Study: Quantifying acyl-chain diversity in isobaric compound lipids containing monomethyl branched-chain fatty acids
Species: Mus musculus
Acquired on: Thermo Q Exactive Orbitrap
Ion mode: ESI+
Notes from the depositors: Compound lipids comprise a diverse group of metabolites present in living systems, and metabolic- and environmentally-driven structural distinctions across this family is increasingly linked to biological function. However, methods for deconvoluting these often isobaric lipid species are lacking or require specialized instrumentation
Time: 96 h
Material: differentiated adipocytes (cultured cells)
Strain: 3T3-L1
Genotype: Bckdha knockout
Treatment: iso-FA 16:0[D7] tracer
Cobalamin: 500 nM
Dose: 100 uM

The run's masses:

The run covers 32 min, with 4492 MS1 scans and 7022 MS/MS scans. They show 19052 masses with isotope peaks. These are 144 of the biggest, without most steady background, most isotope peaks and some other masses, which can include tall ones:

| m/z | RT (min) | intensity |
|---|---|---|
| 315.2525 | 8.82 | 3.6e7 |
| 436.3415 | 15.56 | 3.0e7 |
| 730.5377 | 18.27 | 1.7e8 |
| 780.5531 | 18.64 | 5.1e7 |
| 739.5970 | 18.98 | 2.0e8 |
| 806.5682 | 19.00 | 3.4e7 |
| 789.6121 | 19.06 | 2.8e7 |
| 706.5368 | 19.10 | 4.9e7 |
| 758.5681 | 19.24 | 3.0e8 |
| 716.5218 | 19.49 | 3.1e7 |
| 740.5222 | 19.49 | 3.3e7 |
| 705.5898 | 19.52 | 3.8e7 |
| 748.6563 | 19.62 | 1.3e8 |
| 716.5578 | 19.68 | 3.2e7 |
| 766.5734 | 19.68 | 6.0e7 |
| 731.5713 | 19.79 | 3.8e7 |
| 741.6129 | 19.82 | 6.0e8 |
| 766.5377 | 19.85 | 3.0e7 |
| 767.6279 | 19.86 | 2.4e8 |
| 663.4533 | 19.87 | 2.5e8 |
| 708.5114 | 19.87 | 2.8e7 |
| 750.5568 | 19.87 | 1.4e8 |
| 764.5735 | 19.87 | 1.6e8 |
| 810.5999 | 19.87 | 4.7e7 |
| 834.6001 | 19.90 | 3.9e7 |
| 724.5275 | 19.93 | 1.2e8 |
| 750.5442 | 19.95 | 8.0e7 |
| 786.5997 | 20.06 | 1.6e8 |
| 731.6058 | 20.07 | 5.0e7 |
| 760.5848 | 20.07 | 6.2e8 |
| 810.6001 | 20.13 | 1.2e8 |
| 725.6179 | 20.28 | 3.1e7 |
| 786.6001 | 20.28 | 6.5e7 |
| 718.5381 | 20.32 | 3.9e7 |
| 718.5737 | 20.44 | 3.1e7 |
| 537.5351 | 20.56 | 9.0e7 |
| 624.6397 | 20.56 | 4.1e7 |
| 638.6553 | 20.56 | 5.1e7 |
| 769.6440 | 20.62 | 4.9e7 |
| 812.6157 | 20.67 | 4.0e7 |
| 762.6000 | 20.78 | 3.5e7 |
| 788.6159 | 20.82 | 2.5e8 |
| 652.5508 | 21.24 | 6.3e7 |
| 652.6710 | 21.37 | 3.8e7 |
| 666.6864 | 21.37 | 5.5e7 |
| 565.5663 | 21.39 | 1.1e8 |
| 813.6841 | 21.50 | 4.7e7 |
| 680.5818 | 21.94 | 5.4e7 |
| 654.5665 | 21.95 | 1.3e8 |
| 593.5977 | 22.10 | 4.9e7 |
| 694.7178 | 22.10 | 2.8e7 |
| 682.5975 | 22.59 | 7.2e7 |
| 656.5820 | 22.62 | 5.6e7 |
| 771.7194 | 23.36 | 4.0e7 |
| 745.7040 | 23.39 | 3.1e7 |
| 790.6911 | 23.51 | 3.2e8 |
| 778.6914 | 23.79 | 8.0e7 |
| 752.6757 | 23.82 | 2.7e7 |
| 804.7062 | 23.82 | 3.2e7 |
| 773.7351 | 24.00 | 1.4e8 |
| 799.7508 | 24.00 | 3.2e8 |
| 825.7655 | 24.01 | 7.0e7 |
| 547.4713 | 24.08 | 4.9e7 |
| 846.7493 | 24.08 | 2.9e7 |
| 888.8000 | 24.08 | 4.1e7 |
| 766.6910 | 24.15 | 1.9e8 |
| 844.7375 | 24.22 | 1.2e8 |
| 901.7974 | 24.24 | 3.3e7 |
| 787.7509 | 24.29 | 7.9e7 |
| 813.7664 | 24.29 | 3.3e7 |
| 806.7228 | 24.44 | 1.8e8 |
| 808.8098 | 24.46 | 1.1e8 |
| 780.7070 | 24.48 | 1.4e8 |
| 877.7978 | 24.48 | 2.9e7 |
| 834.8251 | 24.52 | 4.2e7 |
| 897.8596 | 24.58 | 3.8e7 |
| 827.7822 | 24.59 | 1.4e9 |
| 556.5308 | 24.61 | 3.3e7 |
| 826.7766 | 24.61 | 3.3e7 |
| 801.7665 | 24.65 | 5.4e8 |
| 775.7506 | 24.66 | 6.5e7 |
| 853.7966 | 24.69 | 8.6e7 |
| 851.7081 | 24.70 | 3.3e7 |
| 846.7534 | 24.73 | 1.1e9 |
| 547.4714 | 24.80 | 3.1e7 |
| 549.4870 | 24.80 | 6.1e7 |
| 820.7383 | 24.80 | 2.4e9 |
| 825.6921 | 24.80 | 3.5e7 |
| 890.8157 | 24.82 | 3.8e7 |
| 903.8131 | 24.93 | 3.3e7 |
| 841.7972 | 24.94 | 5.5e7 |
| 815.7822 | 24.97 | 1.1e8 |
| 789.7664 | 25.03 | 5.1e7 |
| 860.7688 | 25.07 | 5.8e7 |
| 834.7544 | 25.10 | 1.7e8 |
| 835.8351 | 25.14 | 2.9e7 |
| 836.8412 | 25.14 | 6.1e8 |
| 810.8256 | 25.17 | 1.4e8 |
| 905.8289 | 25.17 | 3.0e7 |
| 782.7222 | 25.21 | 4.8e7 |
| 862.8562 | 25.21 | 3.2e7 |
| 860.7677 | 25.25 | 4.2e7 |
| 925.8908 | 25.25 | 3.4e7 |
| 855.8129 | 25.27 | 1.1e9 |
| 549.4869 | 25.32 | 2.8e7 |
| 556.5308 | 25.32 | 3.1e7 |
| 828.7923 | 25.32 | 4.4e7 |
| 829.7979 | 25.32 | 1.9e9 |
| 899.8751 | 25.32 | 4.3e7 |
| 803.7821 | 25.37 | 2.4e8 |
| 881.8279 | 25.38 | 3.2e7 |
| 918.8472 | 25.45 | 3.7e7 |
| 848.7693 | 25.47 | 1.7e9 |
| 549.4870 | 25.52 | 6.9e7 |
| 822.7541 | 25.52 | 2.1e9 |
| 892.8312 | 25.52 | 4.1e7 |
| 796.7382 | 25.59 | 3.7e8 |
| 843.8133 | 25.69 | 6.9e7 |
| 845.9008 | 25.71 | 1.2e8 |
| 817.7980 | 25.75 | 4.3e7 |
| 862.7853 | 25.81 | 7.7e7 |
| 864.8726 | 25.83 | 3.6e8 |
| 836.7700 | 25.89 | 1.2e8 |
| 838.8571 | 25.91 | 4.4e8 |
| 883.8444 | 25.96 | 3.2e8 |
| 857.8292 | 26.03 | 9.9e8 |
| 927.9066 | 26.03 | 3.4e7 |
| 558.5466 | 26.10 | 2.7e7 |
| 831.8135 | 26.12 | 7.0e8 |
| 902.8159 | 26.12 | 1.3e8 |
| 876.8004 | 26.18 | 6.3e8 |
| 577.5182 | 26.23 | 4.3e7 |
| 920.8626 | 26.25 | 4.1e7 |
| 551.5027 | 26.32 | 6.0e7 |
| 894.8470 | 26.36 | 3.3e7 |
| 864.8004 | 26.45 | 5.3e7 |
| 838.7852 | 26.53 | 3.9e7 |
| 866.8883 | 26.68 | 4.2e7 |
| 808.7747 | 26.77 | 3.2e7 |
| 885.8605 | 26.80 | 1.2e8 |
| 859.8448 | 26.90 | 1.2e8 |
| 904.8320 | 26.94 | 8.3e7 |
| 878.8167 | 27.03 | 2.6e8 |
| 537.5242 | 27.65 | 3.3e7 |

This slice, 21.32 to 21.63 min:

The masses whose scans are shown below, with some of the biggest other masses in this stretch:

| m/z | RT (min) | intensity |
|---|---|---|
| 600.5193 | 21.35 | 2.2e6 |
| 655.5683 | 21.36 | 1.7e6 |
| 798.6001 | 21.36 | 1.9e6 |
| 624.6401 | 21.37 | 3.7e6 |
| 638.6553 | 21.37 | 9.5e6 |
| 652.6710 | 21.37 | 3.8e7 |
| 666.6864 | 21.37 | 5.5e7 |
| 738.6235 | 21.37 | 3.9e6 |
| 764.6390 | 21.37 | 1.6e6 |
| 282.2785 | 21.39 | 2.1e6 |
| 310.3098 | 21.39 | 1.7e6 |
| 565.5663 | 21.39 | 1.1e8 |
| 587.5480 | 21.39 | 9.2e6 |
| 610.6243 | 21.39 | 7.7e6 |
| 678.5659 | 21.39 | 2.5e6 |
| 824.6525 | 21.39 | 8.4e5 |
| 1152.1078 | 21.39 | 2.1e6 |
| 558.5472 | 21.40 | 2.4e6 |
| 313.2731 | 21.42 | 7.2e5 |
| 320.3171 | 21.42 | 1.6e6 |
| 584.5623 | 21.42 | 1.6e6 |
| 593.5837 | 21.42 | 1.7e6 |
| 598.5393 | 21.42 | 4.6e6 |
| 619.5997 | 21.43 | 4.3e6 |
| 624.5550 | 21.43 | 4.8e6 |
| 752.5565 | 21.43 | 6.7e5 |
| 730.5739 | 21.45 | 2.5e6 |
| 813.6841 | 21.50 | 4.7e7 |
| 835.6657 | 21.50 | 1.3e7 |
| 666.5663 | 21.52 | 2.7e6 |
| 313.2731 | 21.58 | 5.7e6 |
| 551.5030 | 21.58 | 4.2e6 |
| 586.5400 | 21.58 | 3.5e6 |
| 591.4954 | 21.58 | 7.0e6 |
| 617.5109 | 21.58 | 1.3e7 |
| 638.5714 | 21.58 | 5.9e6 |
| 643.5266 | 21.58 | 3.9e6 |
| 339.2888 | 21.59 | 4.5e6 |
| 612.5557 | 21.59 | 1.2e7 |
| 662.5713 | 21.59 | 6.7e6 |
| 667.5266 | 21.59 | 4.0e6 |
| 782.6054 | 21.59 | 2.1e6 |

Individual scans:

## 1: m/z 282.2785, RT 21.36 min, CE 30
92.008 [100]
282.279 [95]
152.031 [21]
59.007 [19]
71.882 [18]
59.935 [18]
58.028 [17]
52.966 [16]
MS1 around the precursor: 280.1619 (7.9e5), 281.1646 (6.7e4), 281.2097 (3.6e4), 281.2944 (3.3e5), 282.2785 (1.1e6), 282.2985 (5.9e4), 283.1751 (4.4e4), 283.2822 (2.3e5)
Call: Tentative composition C18H36NO+. This scan alone may not settle the call. Some main peaks are unassigned, so the spectrum may be mixed.

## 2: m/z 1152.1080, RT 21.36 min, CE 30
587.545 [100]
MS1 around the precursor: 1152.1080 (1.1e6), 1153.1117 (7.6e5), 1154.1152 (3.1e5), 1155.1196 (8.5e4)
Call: Ion formula C72H144N4NaO4+; adduct and structure open. This ion alone may not settle the call. Some main peaks are unassigned, so the spectrum may be mixed.

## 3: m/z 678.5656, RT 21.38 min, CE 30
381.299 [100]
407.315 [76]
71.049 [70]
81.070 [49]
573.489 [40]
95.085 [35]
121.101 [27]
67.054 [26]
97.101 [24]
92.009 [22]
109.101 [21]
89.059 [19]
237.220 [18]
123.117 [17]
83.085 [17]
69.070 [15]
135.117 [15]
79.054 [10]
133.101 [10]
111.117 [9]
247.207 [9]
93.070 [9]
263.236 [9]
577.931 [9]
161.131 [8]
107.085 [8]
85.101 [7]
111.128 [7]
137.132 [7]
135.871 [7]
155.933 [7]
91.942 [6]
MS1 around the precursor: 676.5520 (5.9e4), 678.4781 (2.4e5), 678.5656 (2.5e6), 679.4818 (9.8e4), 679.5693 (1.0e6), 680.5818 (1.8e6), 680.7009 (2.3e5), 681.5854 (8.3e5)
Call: Ion formula C41H76NO6+; adduct and structure open. Confidence 0.97. Class: Glycerolipids.
Peak assignments:
  67.054 C5H7+
  69.070 C5H9+
  71.049 C4H7O+
  79.054 C6H7+
  81.070 C6H9+
  83.085 C6H11+
  85.101 C6H13+
  93.070 C7H9+
  95.085 C7H11+
  97.101 C7H13+
  107.085 C8H11+
  109.101 C8H13+
  111.117 C8H15+
  121.101 C9H13+
  123.117 C9H15+
  133.101 C10H13+
  135.117 C10H15+
  137.132 C10H17+
  161.131 C12H17+
  237.220 C16H29O+
  263.236 C18H31O+
  381.299 C23H41O4+
  407.315 C25H43O4+
  573.489 C40H63NO+•

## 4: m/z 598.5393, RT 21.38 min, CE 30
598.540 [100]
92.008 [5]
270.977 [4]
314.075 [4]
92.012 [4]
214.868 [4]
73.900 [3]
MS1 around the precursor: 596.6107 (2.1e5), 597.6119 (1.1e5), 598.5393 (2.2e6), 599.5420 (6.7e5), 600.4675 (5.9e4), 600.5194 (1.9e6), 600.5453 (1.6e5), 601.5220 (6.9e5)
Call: Ion formula C36H72NO5+; adduct and structure open. This scan alone may not settle the call.

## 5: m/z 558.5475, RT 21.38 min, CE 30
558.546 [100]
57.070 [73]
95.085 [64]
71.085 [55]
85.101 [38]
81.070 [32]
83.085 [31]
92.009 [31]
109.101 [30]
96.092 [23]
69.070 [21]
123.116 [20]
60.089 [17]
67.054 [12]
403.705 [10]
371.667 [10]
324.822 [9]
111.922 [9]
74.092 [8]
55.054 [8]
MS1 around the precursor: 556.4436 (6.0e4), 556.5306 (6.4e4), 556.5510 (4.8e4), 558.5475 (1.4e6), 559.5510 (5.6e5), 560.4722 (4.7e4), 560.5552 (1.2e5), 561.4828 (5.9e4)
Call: Fragments with one fitting formula: 123.116 C9H15+, 109.101 C8H13+, 95.085 C7H11+, 85.101 C6H13+, 83.085 C6H11+, 81.070 C6H9+, 71.085 C5H11+, 69.070 C5H9+, 67.054 C5H7+, 57.070 C4H9+, 55.054 C4H7+.

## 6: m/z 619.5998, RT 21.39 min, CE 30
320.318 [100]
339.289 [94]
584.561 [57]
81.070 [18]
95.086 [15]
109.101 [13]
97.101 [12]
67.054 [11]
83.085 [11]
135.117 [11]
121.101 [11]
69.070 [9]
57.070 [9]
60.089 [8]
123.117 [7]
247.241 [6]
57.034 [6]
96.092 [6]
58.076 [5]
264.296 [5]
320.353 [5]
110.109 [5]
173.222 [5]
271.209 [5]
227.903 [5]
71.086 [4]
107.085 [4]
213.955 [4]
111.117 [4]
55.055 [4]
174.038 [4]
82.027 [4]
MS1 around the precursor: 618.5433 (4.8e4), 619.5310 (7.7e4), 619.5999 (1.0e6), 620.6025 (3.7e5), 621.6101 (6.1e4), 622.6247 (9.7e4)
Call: Losses from the precursor: H2O + NH3 to 584.561. Fragments with one fitting formula: 135.117 C10H15+, 123.117 C9H15+, 121.101 C9H13+, 109.101 C8H13+, 97.101 C7H13+, 95.086 C7H11+, 83.085 C6H11+, 81.070 C6H9+, 69.070 C5H9+, 67.054 C5H7+, 57.070 C4H9+, 57.034 C3H5O+.

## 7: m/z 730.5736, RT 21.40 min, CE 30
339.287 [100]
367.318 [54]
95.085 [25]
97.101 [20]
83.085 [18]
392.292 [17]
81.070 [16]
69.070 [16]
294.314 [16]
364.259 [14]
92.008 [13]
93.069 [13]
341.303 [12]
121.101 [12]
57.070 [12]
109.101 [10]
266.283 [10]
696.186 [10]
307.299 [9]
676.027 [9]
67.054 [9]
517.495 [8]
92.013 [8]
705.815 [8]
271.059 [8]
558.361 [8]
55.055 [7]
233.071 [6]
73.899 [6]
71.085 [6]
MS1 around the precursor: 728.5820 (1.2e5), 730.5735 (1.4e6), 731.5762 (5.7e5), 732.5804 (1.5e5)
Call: Ion formula C41H81NO7P+; adduct and structure open. Confidence 1.00. Class: Glycerophospholipids.
Peak assignments:
  55.055 C4H7+
  57.070 C4H9+
  67.054 C5H7+
  69.070 C5H9+
  71.085 C5H11+
  81.070 C6H9+
  83.085 C6H11+
  93.069 C7H9+
  95.085 C7H11+
  97.101 C7H13+
  109.101 C8H13+
  121.101 C9H13+
  266.283 C18H36N+
  294.314 C20H40N+
  307.299 C21H39O+
  341.303 C21H41O3+
  364.259 C18H39NO4P+
  392.292 C20H43NO4P+

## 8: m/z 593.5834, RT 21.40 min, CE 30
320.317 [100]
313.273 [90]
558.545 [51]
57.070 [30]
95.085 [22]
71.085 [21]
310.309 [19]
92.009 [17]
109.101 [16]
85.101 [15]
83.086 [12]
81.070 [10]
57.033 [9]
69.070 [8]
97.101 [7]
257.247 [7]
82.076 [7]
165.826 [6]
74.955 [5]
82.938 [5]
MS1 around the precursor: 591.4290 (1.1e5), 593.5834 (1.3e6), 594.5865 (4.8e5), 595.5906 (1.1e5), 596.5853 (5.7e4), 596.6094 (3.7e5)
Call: Losses from the precursor: H2O + NH3 to 558.545. Fragments with one fitting formula: 109.101 C8H13+, 97.101 C7H13+, 95.085 C7H11+, 85.101 C6H13+, 83.086 C6H11+, 81.070 C6H9+, 71.085 C5H11+, 69.070 C5H9+, 57.070 C4H9+, 57.033 C3H5O+.

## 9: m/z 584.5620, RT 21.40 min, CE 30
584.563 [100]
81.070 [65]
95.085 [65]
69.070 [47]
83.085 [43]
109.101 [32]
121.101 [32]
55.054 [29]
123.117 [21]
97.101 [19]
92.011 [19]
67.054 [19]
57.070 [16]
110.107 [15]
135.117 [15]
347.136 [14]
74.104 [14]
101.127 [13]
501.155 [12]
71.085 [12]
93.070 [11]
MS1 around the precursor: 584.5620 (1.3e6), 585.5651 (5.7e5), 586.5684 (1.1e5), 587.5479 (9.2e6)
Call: Formula candidates: C36H74NO4+ 0.60. Assuming C36H74NO4+: fragments: 135.117 C10H15+, 123.117 C9H15+, 121.101 C9H13+, 109.101 C8H13+, 97.101 C7H13+, 95.085 C7H11+, 93.070 C7H9+, 83.085 C6H11+, 81.070 C6H9+, 71.085 C5H11+, 69.070 C5H9+, 67.054 C5H7+, 57.070 C4H9+, 55.054 C4H7+.

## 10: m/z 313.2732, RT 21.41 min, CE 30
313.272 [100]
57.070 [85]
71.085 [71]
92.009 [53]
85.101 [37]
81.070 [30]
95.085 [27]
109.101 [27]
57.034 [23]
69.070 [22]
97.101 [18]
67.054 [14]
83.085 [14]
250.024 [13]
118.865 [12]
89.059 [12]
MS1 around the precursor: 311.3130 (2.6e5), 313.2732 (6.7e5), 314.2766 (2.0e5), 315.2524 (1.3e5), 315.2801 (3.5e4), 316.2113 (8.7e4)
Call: Probably MG 16:0, C19H38O4, as [M+H-H2O]+. Confidence 0.73.
Peak assignments:
  57.034 C3H5O+
  57.070 C4H9+
  67.054 C5H7+
  69.070 C5H9+
  71.085 C5H11+
  81.070 C6H9+
  83.085 C6H11+
  85.101 C6H13+
  95.085 C7H11+
  97.101 C7H13+
  109.101 C8H13+
  313.272 C19H37O3+ (precursor)

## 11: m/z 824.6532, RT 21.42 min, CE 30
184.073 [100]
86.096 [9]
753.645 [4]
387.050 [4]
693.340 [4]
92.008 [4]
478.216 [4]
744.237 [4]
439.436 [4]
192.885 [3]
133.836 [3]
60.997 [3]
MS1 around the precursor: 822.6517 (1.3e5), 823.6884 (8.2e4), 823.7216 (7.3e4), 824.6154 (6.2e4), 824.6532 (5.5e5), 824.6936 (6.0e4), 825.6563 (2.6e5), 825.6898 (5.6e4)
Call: Level 3: PC O-40:4 | C48H90NO7P | [M+H]+.
Peak assignments:
  86.096 C5H12N+
  184.073 C5H15NO4P+

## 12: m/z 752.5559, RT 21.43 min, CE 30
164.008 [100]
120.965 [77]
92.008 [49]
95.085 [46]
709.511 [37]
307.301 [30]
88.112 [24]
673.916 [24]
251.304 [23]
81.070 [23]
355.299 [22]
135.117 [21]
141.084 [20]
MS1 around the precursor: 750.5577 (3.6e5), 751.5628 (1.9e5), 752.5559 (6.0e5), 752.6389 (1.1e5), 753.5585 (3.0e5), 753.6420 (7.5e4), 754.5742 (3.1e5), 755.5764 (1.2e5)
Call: Probably PE O-36:2, C41H80NO7P, as [M+Na]+. Confidence 0.72.
Peak assignments:
  81.070 C6H9+
  88.112 C5H14N+
  95.085 C7H11+
  135.117 C10H15+
  164.008 C2H8NNaO4P+
  355.299 C25H39O+
  709.511 C39H75NaO7P+

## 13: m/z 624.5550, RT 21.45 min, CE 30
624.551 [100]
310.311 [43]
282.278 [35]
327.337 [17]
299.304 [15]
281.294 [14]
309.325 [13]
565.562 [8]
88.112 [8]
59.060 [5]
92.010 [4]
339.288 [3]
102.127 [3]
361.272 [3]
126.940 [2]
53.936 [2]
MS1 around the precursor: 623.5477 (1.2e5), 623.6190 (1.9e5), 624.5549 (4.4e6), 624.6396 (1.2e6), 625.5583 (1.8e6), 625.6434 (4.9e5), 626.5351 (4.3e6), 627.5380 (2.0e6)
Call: Fragments with one fitting formula: 102.127 C6H16N+, 88.112 C5H14N+, 59.060 C2H7N2+.

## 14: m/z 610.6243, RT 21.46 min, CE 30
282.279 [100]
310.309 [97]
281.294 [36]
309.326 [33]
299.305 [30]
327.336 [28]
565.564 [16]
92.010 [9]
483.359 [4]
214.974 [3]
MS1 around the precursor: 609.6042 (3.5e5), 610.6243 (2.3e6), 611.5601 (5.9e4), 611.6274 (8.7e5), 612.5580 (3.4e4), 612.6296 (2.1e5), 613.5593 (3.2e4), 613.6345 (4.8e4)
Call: Formula candidates: C38H80N3O2+ 0.71. Top candidate: [M+H]+ of C38H79N3O2. Assuming C38H80N3O2+: assigned product ions: 565.564 C36H73N2O2+, 327.336 C20H43N2O+, 310.309 C20H40NO+, 309.326 C20H41N2+, 299.305 C18H39N2O+, 282.279 C18H36NO+, 281.294 C18H37N2+.

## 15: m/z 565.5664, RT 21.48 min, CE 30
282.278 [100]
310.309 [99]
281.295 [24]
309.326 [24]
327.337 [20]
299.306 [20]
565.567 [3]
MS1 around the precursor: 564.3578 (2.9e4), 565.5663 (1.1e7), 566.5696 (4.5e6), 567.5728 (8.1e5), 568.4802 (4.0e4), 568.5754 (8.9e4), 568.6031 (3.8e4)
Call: [M+H]+ of C36H72N2O2; a weak lead is N-[2-(hexadecanoylamino)ethyl]octadecanamide, CCCCCCCCCCCCCCCCCC(=O)NCCNC(=O)CCCCCCCCCCCCCCC or something close to it. Confidence 0.64.
Peak assignments:
  281.295 C18H37N2+
  282.278 C18H36NO+
  299.306 C18H39N2O+
  309.326 C20H41N2+
  310.309 C20H40NO+
  327.337 C20H43N2O+
  565.567 C36H73N2O2+ (precursor)

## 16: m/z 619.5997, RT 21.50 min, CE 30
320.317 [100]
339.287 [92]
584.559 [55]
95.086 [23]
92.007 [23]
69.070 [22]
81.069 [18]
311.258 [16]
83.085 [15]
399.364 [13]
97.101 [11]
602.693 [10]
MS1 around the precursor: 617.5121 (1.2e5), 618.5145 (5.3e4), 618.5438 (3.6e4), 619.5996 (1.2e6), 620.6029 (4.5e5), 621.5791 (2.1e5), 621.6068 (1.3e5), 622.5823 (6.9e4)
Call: Fragments with one fitting formula: 97.101 C7H13+, 95.086 C7H11+, 83.085 C6H11+, 81.069 C6H9+, 69.070 C5H9+.

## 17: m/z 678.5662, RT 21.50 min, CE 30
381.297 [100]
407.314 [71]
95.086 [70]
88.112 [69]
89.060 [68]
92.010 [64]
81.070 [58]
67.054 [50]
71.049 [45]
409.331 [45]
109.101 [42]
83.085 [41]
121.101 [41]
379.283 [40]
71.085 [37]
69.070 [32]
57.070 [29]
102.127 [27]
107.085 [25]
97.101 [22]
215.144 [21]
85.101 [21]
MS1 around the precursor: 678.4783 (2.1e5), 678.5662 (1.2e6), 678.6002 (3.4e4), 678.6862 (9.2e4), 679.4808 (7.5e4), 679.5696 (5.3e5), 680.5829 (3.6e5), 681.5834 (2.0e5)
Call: Ion formula C41H76NO6+; adduct and structure open. Confidence 0.95.
Peak assignments:
  57.070 C4H9+
  67.054 C5H7+
  69.070 C5H9+
  71.049 C4H7O+
  71.085 C5H11+
  81.070 C6H9+
  83.085 C6H11+
  85.101 C6H13+
  95.086 C7H11+
  97.101 C7H13+
  107.085 C8H11+
  109.101 C8H13+
  121.101 C9H13+
  379.283 C23H39O4+
  407.314 C25H43O4+
  409.331 C25H45O4+

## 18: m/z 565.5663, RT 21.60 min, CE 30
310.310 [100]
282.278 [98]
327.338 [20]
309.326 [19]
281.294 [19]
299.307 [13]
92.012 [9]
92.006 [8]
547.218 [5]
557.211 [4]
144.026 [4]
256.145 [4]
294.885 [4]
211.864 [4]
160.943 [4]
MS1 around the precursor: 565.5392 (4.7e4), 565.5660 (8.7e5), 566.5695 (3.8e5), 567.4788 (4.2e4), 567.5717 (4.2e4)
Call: [M+H]+ of C36H72N2O2; a weak lead is N-[2-(hexadecanoylamino)ethyl]octadecanamide, CCCCCCCCCCCCCCCCCC(=O)NCCNC(=O)CCCCCCCCCCCCCCC or something close to it. Confidence 0.63.
Peak assignments:
  281.294 C18H37N2+
  282.278 C18H36NO+
  309.326 C20H41N2+
  310.310 C20H40NO+

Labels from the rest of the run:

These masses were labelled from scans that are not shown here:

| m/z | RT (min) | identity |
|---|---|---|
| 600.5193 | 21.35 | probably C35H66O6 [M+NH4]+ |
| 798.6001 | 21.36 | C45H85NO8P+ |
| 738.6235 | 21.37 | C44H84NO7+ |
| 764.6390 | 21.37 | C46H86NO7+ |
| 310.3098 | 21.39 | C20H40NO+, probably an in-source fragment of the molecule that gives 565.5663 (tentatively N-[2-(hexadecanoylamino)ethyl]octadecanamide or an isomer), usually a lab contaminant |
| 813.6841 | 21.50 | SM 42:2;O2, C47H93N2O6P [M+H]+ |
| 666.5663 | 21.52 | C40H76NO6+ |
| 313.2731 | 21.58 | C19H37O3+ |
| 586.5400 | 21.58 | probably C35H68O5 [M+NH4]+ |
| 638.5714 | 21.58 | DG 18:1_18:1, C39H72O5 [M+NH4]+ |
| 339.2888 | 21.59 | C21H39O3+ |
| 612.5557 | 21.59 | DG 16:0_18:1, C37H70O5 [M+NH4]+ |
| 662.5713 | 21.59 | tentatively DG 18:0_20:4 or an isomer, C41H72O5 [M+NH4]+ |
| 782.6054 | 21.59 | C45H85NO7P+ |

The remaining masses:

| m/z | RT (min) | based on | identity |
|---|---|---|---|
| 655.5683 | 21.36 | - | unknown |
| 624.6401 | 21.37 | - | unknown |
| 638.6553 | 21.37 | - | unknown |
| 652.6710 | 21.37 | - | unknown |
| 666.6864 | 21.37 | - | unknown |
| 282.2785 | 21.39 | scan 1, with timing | C18H36NO+, probably an in-source fragment of the molecule that gives 565.5663 (tentatively N-[2-(hexadecanoylamino)ethyl]octadecanamide or an isomer), usually a lab contaminant |
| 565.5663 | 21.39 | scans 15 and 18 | tentatively N-[2-(hexadecanoylamino)ethyl]octadecanamide or an isomer, C36H72N2O2 [M+H]+, usually a lab contaminant |
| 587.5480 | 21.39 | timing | probably [M+Na]+ of the molecule that gives 565.5663 (tentatively N-[2-(hexadecanoylamino)ethyl]octadecanamide or an isomer), usually a lab contaminant |
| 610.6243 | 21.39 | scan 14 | unknown |
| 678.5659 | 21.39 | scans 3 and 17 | C41H76NO6+ |
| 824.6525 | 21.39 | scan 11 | PC O-40:4, C48H90NO7P [M+H]+ |
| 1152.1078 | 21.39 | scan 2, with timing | probably [2M+Na]+ of the molecule that gives 565.5663 (tentatively N-[2-(hexadecanoylamino)ethyl]octadecanamide or an isomer), usually a lab contaminant |
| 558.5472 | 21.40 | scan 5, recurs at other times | unknown (perhaps background, or a peak's tail) |
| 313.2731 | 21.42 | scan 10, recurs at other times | likely MG 16:0, C19H38O4 [M+H-H2O]+ (perhaps background, or a peak's tail) |
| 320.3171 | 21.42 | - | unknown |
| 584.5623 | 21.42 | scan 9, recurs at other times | unknown (perhaps background, or a peak's tail) |
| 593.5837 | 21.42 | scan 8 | unknown |
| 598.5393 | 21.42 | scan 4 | probably C36H72NO5+ |
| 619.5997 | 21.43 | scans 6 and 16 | unknown |
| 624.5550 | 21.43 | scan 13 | unknown |
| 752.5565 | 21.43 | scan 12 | likely PE O-36:2, C41H80NO7P [M+Na]+ |
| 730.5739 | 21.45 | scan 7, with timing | probably [M+H]+ of the molecule that gives 752.5565 (likely PE O-36:2) |
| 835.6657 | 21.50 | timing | probably [M+Na]+ of the molecule that gives 813.6841 (SM 42:2;O2) |
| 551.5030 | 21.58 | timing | probably [M+H-H2O]+ of the molecule that gives 586.5400 (C35H68O5) |
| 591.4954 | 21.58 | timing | probably [M+Na]+ of the molecule that gives 586.5400 (C35H68O5) |
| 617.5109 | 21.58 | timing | probably [M+Na]+ of the molecule that gives 612.5557 (DG 16:0_18:1) |
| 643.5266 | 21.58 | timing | probably [M+Na]+ of the molecule that gives 638.5714 (DG 18:1_18:1) |
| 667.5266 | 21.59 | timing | probably [M+Na]+ of the molecule that gives 662.5713 (tentatively DG 18:0_20:4 or an isomer) |

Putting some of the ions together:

- At 21.39 min, 5 masses probably come from one molecule, tentatively N-[2-(hexadecanoylamino)ethyl]octadecanamide or an isomer (C36H72N2O2), usually a lab contaminant: 565.5663 [M+H]+, 587.5480 [M+Na]+, 1152.1078 [2M+Na]+, 282.2785 fragment and 310.3098 fragment.
- At 21.43 min, 2 masses probably come from one molecule, likely PE O-36:2 (C41H80NO7P): 752.5565 [M+Na]+ and 730.5739 [M+H]+.
- At 21.50 min, 2 masses probably come from one molecule, SM 42:2;O2 (C47H93N2O6P): 813.6841 [M+H]+ and 835.6657 [M+Na]+.
- At 21.58 min, 2 masses probably come from one molecule, DG 18:1_18:1 (C39H72O5): 638.5714 [M+NH4]+ and 643.5266 [M+Na]+.
- At 21.58 min, 3 masses probably come from one molecule, C35H68O5: 586.5400 [M+NH4]+, 591.4954 [M+Na]+ and 551.5030 [M+H-H2O]+.
- At 21.59 min, 2 masses probably come from one molecule, DG 16:0_18:1 (C37H70O5): 612.5557 [M+NH4]+ and 617.5109 [M+Na]+.
- At 21.59 min, 2 masses probably come from one molecule, tentatively DG 18:0_20:4 or an isomer (C41H72O5): 662.5713 [M+NH4]+ and 667.5266 [M+Na]+.